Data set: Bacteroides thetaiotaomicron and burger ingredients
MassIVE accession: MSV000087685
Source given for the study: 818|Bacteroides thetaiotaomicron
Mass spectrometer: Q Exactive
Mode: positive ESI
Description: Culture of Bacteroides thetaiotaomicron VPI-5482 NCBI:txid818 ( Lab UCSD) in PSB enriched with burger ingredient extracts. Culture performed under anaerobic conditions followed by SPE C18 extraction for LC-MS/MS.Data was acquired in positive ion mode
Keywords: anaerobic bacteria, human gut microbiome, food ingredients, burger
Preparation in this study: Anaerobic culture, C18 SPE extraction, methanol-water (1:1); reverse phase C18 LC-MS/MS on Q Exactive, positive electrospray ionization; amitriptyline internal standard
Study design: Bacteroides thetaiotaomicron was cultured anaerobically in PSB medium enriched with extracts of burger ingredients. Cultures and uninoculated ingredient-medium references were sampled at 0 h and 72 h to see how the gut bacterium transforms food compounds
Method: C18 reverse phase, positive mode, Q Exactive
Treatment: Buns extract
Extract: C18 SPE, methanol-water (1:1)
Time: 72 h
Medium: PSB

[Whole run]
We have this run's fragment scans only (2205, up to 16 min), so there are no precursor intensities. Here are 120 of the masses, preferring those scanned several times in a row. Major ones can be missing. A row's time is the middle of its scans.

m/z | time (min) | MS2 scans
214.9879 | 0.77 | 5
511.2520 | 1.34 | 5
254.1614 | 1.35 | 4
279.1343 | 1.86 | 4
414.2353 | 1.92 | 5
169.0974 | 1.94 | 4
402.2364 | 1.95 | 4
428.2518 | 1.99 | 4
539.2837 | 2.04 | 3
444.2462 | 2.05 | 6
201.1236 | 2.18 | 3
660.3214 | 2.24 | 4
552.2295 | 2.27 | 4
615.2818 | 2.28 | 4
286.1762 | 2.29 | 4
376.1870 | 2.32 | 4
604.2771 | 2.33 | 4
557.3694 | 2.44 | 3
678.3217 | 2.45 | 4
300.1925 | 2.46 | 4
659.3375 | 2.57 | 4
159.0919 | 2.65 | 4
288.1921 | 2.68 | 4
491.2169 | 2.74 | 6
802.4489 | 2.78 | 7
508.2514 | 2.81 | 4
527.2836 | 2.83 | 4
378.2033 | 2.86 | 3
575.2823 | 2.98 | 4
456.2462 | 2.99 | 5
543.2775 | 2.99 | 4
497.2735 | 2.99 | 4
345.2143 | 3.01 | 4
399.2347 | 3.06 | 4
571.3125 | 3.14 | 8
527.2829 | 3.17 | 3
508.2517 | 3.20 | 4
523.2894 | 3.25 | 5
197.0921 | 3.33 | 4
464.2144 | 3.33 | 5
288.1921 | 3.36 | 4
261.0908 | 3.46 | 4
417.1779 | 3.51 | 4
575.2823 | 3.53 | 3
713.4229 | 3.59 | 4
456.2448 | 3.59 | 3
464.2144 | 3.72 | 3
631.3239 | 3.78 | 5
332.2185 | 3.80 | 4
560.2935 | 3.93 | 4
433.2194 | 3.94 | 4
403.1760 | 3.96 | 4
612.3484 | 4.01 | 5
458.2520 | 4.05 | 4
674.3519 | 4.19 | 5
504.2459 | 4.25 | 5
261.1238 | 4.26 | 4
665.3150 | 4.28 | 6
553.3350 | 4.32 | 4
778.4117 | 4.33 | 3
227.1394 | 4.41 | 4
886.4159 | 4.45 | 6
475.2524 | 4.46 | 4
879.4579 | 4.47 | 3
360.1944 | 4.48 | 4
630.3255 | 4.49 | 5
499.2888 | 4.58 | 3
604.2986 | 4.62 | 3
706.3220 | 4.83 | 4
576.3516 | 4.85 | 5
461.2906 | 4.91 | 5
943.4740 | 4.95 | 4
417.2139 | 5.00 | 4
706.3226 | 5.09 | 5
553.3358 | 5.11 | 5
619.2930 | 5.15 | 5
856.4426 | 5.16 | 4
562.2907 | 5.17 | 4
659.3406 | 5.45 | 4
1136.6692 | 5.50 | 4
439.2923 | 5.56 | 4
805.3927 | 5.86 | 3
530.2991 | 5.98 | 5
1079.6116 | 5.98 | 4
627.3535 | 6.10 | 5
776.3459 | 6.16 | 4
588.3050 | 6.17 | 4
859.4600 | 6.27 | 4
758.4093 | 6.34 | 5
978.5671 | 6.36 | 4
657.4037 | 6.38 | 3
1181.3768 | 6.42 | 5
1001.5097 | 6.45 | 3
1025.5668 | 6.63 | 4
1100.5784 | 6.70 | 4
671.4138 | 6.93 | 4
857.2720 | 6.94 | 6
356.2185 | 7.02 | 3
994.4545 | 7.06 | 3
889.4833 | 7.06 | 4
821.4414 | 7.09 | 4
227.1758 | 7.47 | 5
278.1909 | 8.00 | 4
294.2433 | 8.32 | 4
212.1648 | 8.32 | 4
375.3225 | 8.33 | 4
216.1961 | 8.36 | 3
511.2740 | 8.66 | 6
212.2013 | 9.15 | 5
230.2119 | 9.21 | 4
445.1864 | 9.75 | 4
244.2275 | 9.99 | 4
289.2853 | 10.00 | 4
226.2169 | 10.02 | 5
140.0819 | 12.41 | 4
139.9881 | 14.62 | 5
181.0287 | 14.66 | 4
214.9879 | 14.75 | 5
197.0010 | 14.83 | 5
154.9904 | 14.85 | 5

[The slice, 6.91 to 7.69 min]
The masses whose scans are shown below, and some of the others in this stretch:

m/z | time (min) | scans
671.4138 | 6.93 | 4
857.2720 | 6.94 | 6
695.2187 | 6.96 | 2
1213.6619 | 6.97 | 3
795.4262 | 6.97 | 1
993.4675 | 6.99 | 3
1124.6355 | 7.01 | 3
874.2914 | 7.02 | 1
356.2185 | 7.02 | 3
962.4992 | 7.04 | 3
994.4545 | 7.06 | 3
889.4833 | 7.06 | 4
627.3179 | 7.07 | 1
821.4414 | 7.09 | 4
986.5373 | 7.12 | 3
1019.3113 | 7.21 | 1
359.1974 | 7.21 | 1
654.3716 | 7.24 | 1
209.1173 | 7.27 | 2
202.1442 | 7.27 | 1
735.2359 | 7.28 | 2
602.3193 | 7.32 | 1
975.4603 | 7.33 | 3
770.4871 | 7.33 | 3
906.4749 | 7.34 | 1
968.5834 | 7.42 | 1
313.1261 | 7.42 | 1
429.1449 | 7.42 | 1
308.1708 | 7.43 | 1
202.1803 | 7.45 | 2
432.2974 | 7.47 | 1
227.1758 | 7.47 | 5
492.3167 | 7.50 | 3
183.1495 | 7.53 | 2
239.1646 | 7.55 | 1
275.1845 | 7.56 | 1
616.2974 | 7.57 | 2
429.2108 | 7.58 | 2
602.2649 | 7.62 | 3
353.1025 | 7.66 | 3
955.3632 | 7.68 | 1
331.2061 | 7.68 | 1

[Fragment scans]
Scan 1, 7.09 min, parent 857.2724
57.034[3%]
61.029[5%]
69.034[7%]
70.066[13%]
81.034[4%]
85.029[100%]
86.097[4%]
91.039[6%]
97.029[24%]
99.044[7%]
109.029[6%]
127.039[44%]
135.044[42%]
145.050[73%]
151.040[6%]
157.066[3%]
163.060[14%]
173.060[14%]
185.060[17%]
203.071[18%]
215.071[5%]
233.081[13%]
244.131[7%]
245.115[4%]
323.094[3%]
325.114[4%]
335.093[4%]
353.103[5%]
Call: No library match. No confident formula. Small ions: 163.060 C6H11O5+, 145.050 C6H9O4+, 127.039 C6H7O3+, 109.029 C6H5O2+, 99.044 C5H7O2+, 97.029 C5H5O2+, 91.039 C3H7O3+, 85.029 C4H5O2+, 70.066 C4H8N+, 69.034 C4H5O+.

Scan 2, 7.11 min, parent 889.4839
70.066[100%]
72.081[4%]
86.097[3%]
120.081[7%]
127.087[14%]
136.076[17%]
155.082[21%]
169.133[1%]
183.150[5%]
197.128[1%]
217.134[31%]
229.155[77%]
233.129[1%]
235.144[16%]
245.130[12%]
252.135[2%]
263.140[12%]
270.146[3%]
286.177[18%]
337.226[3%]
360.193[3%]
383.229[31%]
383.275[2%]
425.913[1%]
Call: Tentatively CCC(C)C(NC(=O)C1CCCN1C(=O)CNC(=O)C1CCCN1C(=O)C(Cc1ccccc1)NC(=O)C1CCCN1C(=O)C(Cc1ccc(O)cc1)NC(=O)C(N)C(C)C)C(=O)O or a related isomer (C46H64N8O10, [M+H]+). (p = 0.52). Class: Carboxylic acids and derivatives.
Structure candidates for C46H64N8O10 [M+H]+, most likely first: CCC(C)C(NC(=O)C1CCCN1C(=O)CNC(=O)C1CCCN1C(=O)C(Cc1ccccc1)NC(=O)C1CCCN1C(=O)C(Cc1ccc(O)cc1)NC(=O)C(N)C(C)C)C(=O)O: 0.23; CCC(C)C(NC(=O)C1CCCN1C(=O)CNC(=O)C1CCCN1C(=O)C(Cc1ccccc1)NC(=O)C1CCCN1C(=O)C(NC(=O)C(N)Cc1ccc(O)cc1)C(C)C)C(=O)O (in silico): 0.03; something else: 0.74
Peak formulas, by exact mass: 286.177: C13H24N3O4+; 263.140: C14H19N2O3+; 235.144: C13H19N2O2+; 229.155: C11H21N2O3+; 217.134: C13H17N2O+; 183.150: C10H19N2O+; 155.082: C7H11N2O2+; 136.076: C8H10NO+; 127.087: C6H11N2O+; 120.081: C8H10N+; 72.081: C4H10N+; 70.066: C4H8N+

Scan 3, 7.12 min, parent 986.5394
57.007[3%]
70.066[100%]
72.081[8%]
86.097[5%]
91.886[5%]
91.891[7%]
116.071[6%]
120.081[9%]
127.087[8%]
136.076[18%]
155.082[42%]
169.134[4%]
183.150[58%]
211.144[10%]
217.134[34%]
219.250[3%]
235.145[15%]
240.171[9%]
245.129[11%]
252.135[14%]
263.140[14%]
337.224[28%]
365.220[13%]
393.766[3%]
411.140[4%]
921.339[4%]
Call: Tentatively CCC(C)C(NC(=O)C1CCCN1C(=O)CNC(=O)C1CCCN1C(=O)C(Cc1ccccc1)NC(=O)C1CCCN1C(=O)C(Cc1ccc(O)cc1)NC(=O)C(N)C(C)C)C(=O)N1CCCC1C(=O)O or a related isomer (C51H71N9O11, [M+H]+). (p = 0.52).
Structure candidates for C51H71N9O11 [M+H]+, most likely first: CCC(C)C(NC(=O)C1CCCN1C(=O)CNC(=O)C1CCCN1C(=O)C(Cc1ccccc1)NC(=O)C1CCCN1C(=O)C(Cc1ccc(O)cc1)NC(=O)C(N)C(C)C)C(=O)N1CCCC1C(=O)O: 0.35; something else: 0.65
Peak formulas, by exact mass: 337.224: C17H29N4O3+; 263.140: C14H19N2O3+; 252.135: C12H18N3O3+; 245.129: C14H17N2O2+; 240.171: C12H22N3O2+; 235.145: C13H19N2O2+; 217.134: C13H17N2O+; 211.144: C11H19N2O2+; 183.150: C10H19N2O+; 155.082: C7H11N2O2+; 136.076: C8H10NO+; 127.087: C6H11N2O+; 120.081: C8H10N+; 116.071: C5H10NO2+; 86.097: C5H12N+; 72.081: C4H10N+; 70.066: C4H8N+

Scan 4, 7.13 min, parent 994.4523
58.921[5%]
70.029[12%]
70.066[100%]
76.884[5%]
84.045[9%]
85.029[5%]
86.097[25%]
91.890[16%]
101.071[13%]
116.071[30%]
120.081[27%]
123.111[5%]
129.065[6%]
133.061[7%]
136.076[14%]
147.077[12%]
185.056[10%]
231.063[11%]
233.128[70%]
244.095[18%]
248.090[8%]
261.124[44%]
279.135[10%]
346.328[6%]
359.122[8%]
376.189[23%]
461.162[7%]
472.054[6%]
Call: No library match. No confident formula. Small ions: 147.077 C5H11N2O3+, 136.076 C8H10NO+, 129.065 C5H9N2O2+, 120.081 C8H10N+, 116.071 C5H10NO2+, 101.071 C4H9N2O+, 86.097 C5H12N+, 84.045 C4H6NO+, 70.066 C4H8N+, 70.029 C3H4NO+.

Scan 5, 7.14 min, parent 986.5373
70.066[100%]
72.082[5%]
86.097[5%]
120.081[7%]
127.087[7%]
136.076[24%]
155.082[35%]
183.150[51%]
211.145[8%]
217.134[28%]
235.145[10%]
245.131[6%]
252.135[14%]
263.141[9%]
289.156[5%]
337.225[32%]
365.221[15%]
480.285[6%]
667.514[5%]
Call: Tentatively CCC(C)C(NC(=O)C1CCCN1C(=O)CNC(=O)C1CCCN1C(=O)C(Cc1ccccc1)NC(=O)C1CCCN1C(=O)C(Cc1ccc(O)cc1)NC(=O)C(N)C(C)C)C(=O)N1CCCC1C(=O)O or a related isomer (C51H71N9O11, [M+H]+). (p = 0.52).
Structure candidates for C51H71N9O11 [M+H]+, most likely first: CCC(C)C(NC(=O)C1CCCN1C(=O)CNC(=O)C1CCCN1C(=O)C(Cc1ccccc1)NC(=O)C1CCCN1C(=O)C(Cc1ccc(O)cc1)NC(=O)C(N)C(C)C)C(=O)N1CCCC1C(=O)O: 0.35; something else: 0.65
Peak formulas, by exact mass: 365.221: C19H25N8+; 289.156: C16H21N2O3+; 252.135: C12H18N3O3+; 235.145: C13H19N2O2+; 217.134: C13H17N2O+; 211.145: C11H19N2O2+; 183.150: C10H19N2O+; 155.082: C7H11N2O2+; 136.076: C8H10NO+; 127.087: C6H11N2O+; 120.081: C8H10N+; 86.097: C5H12N+; 72.082: C4H10N+; 70.066: C4H8N+

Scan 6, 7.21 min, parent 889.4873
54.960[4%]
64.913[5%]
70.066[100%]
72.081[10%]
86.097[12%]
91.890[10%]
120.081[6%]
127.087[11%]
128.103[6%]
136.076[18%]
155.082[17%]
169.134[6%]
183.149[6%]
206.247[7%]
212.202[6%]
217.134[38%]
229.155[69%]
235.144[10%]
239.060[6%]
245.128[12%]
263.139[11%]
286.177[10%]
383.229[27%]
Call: Tentatively CCC(C)C(NC(=O)C1CCCN1C(=O)CNC(=O)C1CCCN1C(=O)C(Cc1ccccc1)NC(=O)C1CCCN1C(=O)C(Cc1ccc(O)cc1)NC(=O)C(N)C(C)C)C(=O)O or a related isomer (C46H64N8O10, [M+H]+). (p = 0.52). Class: Carboxylic acids and derivatives.
Structure candidates for C46H64N8O10 [M+H]+, most likely first: CCC(C)C(NC(=O)C1CCCN1C(=O)CNC(=O)C1CCCN1C(=O)C(Cc1ccccc1)NC(=O)C1CCCN1C(=O)C(Cc1ccc(O)cc1)NC(=O)C(N)C(C)C)C(=O)O: 0.23; CCC(C)C(NC(=O)C1CCCN1C(=O)CNC(=O)C1CCCN1C(=O)C(Cc1ccccc1)NC(=O)C1CCCN1C(=O)C(NC(=O)C(N)Cc1ccc(O)cc1)C(C)C)C(=O)O (in silico): 0.03; something else: 0.74
Peak formulas, by exact mass: 263.139: C14H19N2O3+; 245.128: C14H17N2O2+; 235.144: C13H19N2O2+; 229.155: C11H21N2O3+; 217.134: C13H17N2O+; 183.149: C10H19N2O+; 169.134: C9H17N2O+; 155.082: C7H11N2O2+; 136.076: C8H10NO+; 127.087: C6H11N2O+; 120.081: C8H10N+; 86.097: C5H12N+; 72.081: C4H10N+; 70.066: C4H8N+

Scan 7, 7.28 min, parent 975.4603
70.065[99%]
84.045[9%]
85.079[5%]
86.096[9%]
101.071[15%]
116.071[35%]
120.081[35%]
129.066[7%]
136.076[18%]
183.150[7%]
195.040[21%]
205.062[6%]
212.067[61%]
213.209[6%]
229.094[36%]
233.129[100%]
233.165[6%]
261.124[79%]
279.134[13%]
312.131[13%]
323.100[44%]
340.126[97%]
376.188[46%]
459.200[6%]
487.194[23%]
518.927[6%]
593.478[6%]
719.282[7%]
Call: Likely formula C47H62N10O13 ([M+H]+, ion C47H63N10O13+). (p = 0.86). Class: Polypeptides.
Peak formulas, by exact mass: 279.134: C14H19N2O4+; 261.124: C14H17N2O3+; 233.165: C14H21N2O+; 233.129: C13H17N2O2+; 212.067: C8H10N3O4+; 205.062: C10H9N2O3+; 195.040: C8H7N2O4+; 183.150: C10H19N2O+; 136.076: C8H10NO+; 129.066: C5H9N2O2+; 120.081: C8H10N+; 116.071: C5H10NO2+; 101.071: C4H9N2O+; 86.096: C5H12N+; 84.045: C4H6NO+; 70.065: C4H8N+

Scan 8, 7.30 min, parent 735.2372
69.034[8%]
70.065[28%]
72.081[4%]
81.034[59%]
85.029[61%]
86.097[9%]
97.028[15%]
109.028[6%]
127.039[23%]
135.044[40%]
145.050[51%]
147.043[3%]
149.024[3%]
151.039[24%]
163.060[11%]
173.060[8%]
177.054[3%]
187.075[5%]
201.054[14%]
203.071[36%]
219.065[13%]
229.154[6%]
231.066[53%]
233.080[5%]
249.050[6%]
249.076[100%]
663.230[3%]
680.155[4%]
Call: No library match. No confident formula. Small ions: 127.039 C6H7O3+, 109.028 C6H5O2+, 97.028 C5H5O2+, 86.097 C5H12N+, 85.029 C4H5O2+, 81.034 C5H5O+, 70.065 C4H8N+, 69.034 C4H5O+.

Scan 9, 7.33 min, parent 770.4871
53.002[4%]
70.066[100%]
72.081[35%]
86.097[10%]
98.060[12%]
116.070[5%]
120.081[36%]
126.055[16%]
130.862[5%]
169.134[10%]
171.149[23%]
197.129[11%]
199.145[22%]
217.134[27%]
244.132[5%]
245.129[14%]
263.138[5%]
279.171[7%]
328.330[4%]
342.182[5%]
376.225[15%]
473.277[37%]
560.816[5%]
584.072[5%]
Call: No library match. No confident formula. Small ions: 171.149 C9H19N2O+, 169.134 C9H17N2O+, 126.055 C6H8NO2+, 120.081 C8H10N+, 98.060 C5H8NO+, 86.097 C5H12N+, 72.081 C4H10N+, 70.066 C4H8N+.

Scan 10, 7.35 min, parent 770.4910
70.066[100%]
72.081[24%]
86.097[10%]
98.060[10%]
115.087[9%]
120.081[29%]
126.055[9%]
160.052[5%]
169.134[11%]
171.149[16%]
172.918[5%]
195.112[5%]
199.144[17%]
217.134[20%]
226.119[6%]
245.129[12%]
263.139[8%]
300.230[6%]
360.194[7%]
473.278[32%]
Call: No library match. No confident formula. Small ions: 171.149 C9H19N2O+, 169.134 C9H17N2O+, 126.055 C6H8NO2+, 120.081 C8H10N+, 115.087 C5H11N2O+, 98.060 C5H8NO+, 86.097 C5H12N+, 72.081 C4H10N+, 70.066 C4H8N+.

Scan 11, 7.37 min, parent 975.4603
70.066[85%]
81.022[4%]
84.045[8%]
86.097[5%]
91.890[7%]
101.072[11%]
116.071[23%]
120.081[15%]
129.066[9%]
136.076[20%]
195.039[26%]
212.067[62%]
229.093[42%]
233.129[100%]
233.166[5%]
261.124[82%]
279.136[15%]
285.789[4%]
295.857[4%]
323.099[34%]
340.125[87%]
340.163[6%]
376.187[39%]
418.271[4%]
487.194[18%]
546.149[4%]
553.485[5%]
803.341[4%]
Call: Likely formula C47H62N10O13 ([M+H]+, ion C47H63N10O13+). (p = 0.86). Class: Polypeptides.
Peak formulas, by exact mass: 279.136: C15H15N6+; 261.124: C14H17N2O3+; 233.166: C14H21N2O+; 233.129: C13H17N2O2+; 229.093: C8H13N4O4+; 212.067: C8H10N3O4+; 195.039: C8H7N2O4+; 136.076: C8H10NO+; 129.066: C5H9N2O2+; 120.081: C8H10N+; 116.071: C5H10NO2+; 101.072: C4H9N2O+; 86.097: C5H12N+; 84.045: C4H6NO+; 70.066: C4H8N+

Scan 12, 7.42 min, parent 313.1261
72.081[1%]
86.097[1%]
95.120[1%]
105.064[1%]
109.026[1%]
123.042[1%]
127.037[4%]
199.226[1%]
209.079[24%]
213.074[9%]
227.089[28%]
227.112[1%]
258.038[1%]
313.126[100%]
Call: Likely formula C13H22O7 ([M+Na]+, ion C13H22NaO7+). (p = 0.98).
Structure candidates for C13H22O7 [M+Na]+, most likely first: COC(=O)CC(C)OC(=O)CC(C)OC(=O)CC(C)O: 0.13; something else: 0.87
Peak formulas, by exact mass: 313.126: C13H22NaO7+ (precursor); 227.112: C8H19O7+ (C5H3Na lost); 227.089: C9H16NaO5+ (C4H6O2 lost); 213.074: C8H14NaO5+ (C5H8O2 lost); 209.079: C9H14NaO4+ (C4H8O3 lost); 127.037: C4H8NaO3+ (C9H14O4 lost)

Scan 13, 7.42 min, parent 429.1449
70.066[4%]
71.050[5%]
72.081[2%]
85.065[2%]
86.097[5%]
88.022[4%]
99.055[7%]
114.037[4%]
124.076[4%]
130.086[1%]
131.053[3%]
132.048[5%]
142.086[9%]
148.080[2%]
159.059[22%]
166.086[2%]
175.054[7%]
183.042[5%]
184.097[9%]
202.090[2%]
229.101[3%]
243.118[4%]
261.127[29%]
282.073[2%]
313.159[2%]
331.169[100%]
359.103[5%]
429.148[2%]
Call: Likely formula C15H29N2O8PS ([M+H]+, ion C15H30N2O8PS+). (p = 0.96). Class: Carboxylic acids and derivatives.
Structure candidates for C15H29N2O8PS [M+H]+, most likely first: butanoyl-4'-phosphopantetheine, CCCC(=O)SCCNC(=O)CCNC(=O)C(O)C(C)(C)COP(=O)(O)O: 0.48; something else: 0.52
Peak formulas, by exact mass: 429.148: C15H30N2O8PS+ (precursor); 359.103: C11H24N2O7PS+ (C4H6O lost); 331.169: C15H27N2O4S+ (H3PO4 lost); 261.127: C11H21N2O3S+ (C4H9O5P lost); 184.097: C9H14NO3+; 183.042: C5H12O5P+; 159.059: C6H11N2OS+; 142.086: C7H12NO2+; 132.048: C5H10NOS+; 99.055: C4H7N2O+; 88.022: C3H6NS+; 86.097: C5H12N+; 71.050: C4H7O+

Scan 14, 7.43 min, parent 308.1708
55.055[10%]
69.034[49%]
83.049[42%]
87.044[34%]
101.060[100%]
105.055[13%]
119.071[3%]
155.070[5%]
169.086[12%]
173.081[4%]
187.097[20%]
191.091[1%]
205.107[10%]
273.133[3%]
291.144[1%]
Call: Elutes with scan 12, and the two masses fit one molecule, C13H22O7, as [M+Na]+ there and [M+NH4]+ here. That would make the ion C13H26NO7+.
Structure candidates for C13H22O7 [M+NH4]+, most likely first: COC(=O)CC(C)OC(=O)CC(C)OC(=O)CC(C)O: 0.12; 3-[3-(4-hydroxybutanoyloxy)pentanoyloxy]butanoic acid, CCC(CC(=O)OC(C)CC(=O)O)OC(=O)CCCO: 0.04; something else: 0.84
Peak formulas, by exact mass: 205.107: C9H17O5+ (C4H9NO2 lost); 187.097: C9H15O4+ (C4H11NO3 lost); 173.081: C8H13O4+ (C5H13NO3 lost); 169.086: C9H13O3+; 155.070: C8H11O3+; 105.055: C4H9O3+; 101.060: C5H9O2+; 87.044: C4H7O2+; 83.049: C5H7O+; 69.034: C4H5O+; 55.055: C4H7+

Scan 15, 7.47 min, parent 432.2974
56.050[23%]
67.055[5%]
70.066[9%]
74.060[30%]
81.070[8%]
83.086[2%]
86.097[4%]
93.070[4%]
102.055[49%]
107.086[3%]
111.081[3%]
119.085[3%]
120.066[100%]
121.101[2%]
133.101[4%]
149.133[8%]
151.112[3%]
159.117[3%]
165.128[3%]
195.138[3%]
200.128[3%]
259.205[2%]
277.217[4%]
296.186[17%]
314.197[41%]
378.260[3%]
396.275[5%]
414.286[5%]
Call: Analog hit: 3-hydroxyhexadecanoyl homoserine | CCCCCCCCCCCCCC(O)CC(=O)NC(CCO)C(=O)O | [M+H]+ | delta +58.0055 | +C2H2O2. That gives C22H41NO7 ([M+H]+). The scaffold is a hypothesis.
Peak formulas, by exact mass: 414.286: C22H40NO6+ (H2O lost); 396.275: C22H38NO5+ (2 H2O lost); 195.138: C12H19O2+; 149.133: C11H17+; 121.101: C9H13+; 120.066: C4H10NO3+; 111.081: C7H11O+; 107.086: C8H11+; 102.055: C4H8NO2+; 93.070: C7H9+; 83.086: C6H11+; 81.070: C6H9+; 74.060: C3H8NO+; 67.055: C5H7+; 56.050: C3H6N+

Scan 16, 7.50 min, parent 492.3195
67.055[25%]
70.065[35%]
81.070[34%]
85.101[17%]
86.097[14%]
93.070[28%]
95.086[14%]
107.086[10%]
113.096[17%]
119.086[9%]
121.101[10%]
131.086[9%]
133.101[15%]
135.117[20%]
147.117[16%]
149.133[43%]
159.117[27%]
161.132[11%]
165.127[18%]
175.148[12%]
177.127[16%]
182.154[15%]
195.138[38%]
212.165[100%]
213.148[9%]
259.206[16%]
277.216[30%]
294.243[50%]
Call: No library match. No confident formula. Small ions: 165.127 C11H17O+, 161.132 C12H17+, 159.117 C12H15+, 149.133 C11H17+, 147.117 C11H15+, 135.117 C10H15+, 133.101 C10H13+, 131.086 C10H11+, 121.101 C9H13+, 119.086 C9H11+, 113.096 C7H13O+, 107.086 C8H11+, 95.086 C7H11+, 93.070 C7H9+, 86.097 C5H12N+, 85.101 C6H13+, 81.070 C6H9+, 70.065 C4H8N+, 67.055 C5H7+.

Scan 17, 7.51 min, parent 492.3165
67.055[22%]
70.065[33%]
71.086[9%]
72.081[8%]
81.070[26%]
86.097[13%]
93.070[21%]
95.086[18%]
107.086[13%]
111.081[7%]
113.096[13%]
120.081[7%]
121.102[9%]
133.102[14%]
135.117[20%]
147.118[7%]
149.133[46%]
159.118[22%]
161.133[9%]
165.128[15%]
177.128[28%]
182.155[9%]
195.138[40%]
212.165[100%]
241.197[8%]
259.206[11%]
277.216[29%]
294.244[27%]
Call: Ion formula probably C24H46NO9+. The call may need more than this one scan. (p = 0.57).
Peak formulas, by exact mass: 294.244: C18H32NO2+ (C6H14O7 lost); 259.206: C18H27O+; 212.165: C12H22NO2+; 195.138: C12H19O2+; 182.155: C11H20NO+; 177.128: C12H17O+; 165.128: C11H17O+; 161.133: C12H17+; 159.118: C12H15+; 149.133: C11H17+; 147.118: C11H15+; 135.117: C10H15+; 133.102: C10H13+; 121.102: C9H13+; 113.096: C7H13O+; 111.081: C7H11O+; 107.086: C8H11+; 95.086: C7H11+; 93.070: C7H9+; 81.070: C6H9+; 71.086: C5H11+; 67.055: C5H7+

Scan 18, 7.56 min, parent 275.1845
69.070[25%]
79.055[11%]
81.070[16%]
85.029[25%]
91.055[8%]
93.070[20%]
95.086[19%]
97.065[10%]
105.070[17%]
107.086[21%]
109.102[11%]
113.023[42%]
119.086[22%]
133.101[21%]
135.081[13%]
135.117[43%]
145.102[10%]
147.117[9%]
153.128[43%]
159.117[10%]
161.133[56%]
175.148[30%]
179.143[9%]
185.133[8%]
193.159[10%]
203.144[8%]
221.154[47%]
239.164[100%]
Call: Likely formula C14H26O5 ([M+H]+, ion C14H27O5+). (p = 0.93).
Peak formulas, by exact mass: 239.164: C14H23O3+ (2 H2O lost); 221.154: C14H21O2+ (3 H2O lost); 203.144: C14H19O+; 193.159: C13H21O+; 185.133: C14H17+; 179.143: C12H19O+; 175.148: C13H19+; 161.133: C12H17+; 159.117: C12H15+; 153.128: C10H17O+ (C4H10O4 lost); 147.117: C11H15+; 145.102: C11H13+; 135.117: C10H15+; 135.081: C9H11O+; 133.101: C10H13+; 119.086: C9H11+; 113.023: C5H5O3+; 109.102: C8H13+ (C6H14O5 lost); 107.086: C8H11+; 105.070: C8H9+; 97.065: C6H9O+ (C8H18O4 lost); 95.086: C7H11+ (C7H16O5 lost); 93.070: C7H9+; 91.055: C7H7+; 85.029: C4H5O2+ (C10H22O3 lost); 81.070: C6H9+ (C8H18O5 lost); 79.055: C6H7+; 69.070: C5H9+

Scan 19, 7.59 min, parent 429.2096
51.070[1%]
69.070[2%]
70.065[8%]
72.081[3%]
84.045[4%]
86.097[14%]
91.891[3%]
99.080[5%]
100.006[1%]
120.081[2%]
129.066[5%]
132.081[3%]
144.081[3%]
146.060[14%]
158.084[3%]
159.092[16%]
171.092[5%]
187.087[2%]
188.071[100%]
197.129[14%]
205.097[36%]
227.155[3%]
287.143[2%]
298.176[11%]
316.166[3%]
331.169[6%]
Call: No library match. No confident formula. Small ions: 159.092 C10H11N2+, 86.097 C5H12N+, 70.065 C4H8N+.

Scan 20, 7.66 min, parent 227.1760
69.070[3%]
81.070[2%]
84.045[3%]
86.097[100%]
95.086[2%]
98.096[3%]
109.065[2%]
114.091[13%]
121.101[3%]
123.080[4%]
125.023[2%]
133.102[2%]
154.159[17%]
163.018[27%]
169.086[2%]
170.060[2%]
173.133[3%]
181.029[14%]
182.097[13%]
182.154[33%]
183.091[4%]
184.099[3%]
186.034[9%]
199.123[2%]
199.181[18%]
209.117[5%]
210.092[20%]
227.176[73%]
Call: Tentatively Cyclo(L-leucyl-leucyl), CC(C)CC1NC(=O)C(CC(C)C)NC1=O or a related isomer (C12H22N2O2, [M+H]+). (p = 0.53).
Peak formulas, by exact mass: 227.176: C12H23N2O2+ (precursor); 199.181: C11H23N2O+ (CO lost); 182.154: C11H20NO+ (CH3NO lost); 154.159: C10H20N+ (C2H3NO2 lost); 123.080: C8H11O+ (C4H12N2O lost); 114.091: C6H12NO+ (C6H11NO lost); 86.097: C5H12N+ (C7H11NO2 lost)

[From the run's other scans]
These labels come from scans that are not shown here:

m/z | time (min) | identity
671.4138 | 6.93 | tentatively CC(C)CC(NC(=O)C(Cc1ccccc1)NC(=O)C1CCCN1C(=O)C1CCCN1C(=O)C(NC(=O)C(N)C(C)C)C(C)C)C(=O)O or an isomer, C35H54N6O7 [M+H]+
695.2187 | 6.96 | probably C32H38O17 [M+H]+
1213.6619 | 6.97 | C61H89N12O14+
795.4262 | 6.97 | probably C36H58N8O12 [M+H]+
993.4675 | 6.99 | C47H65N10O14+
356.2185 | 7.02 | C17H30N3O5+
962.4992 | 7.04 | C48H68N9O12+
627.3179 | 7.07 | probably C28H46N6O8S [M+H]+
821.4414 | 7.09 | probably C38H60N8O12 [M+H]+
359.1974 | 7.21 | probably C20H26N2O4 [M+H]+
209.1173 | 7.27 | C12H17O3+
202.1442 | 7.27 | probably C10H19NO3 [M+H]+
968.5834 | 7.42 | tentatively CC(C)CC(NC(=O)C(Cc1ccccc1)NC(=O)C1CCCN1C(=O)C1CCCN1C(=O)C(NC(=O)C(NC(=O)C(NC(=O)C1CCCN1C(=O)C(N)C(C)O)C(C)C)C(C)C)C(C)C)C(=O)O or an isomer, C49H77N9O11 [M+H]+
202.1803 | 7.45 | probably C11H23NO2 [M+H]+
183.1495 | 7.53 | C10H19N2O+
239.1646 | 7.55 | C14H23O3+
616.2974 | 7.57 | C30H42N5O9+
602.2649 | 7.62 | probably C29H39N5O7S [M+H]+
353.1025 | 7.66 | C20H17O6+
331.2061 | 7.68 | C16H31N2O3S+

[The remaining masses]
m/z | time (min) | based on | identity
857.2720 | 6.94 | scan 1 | unlabelled
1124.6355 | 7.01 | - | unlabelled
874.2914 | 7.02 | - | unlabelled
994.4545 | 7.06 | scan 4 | unlabelled
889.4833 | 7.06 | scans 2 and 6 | tentatively CCC(C)C(NC(=O)C1CCCN1C(=O)CNC(=O)C1CCCN1C(=O)C(Cc1ccccc1)NC(=O)C1CCCN1C(=O)C(Cc1ccc(O)cc1)NC(=O)C(N)C(C)C)C(=O)O or an isomer, C46H64N8O10 [M+H]+
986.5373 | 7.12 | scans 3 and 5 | tentatively CCC(C)C(NC(=O)C1CCCN1C(=O)CNC(=O)C1CCCN1C(=O)C(Cc1ccccc1)NC(=O)C1CCCN1C(=O)C(Cc1ccc(O)cc1)NC(=O)C(N)C(C)C)C(=O)N1CCCC1C(=O)O or an isomer, C51H71N9O11 [M+H]+
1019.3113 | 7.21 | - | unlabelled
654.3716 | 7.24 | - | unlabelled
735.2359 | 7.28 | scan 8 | unlabelled
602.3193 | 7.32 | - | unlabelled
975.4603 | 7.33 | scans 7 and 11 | probably C47H62N10O13 [M+H]+
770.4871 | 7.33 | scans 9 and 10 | unlabelled
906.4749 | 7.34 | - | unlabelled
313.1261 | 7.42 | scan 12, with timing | probably [M+Na]+ of the molecule that gives 308.1708 (C13H22O7)
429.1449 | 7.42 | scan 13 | probably C15H29N2O8PS [M+H]+
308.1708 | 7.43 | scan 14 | probably C13H22O7 [M+NH4]+
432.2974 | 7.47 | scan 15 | probably C22H41NO7 [M+H]+
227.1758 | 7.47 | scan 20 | tentatively Cyclo(L-leucyl-leucyl) or an isomer, C12H22N2O2 [M+H]+
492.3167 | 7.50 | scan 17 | tentatively C24H46NO9+
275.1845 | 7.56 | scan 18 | probably C14H26O5 [M+H]+
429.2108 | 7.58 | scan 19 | unlabelled
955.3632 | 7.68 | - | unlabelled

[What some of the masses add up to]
- At 7.43 min, 2 masses probably come from one molecule, C13H22O7: 308.1708 [M+NH4]+ and 313.1261 [M+Na]+.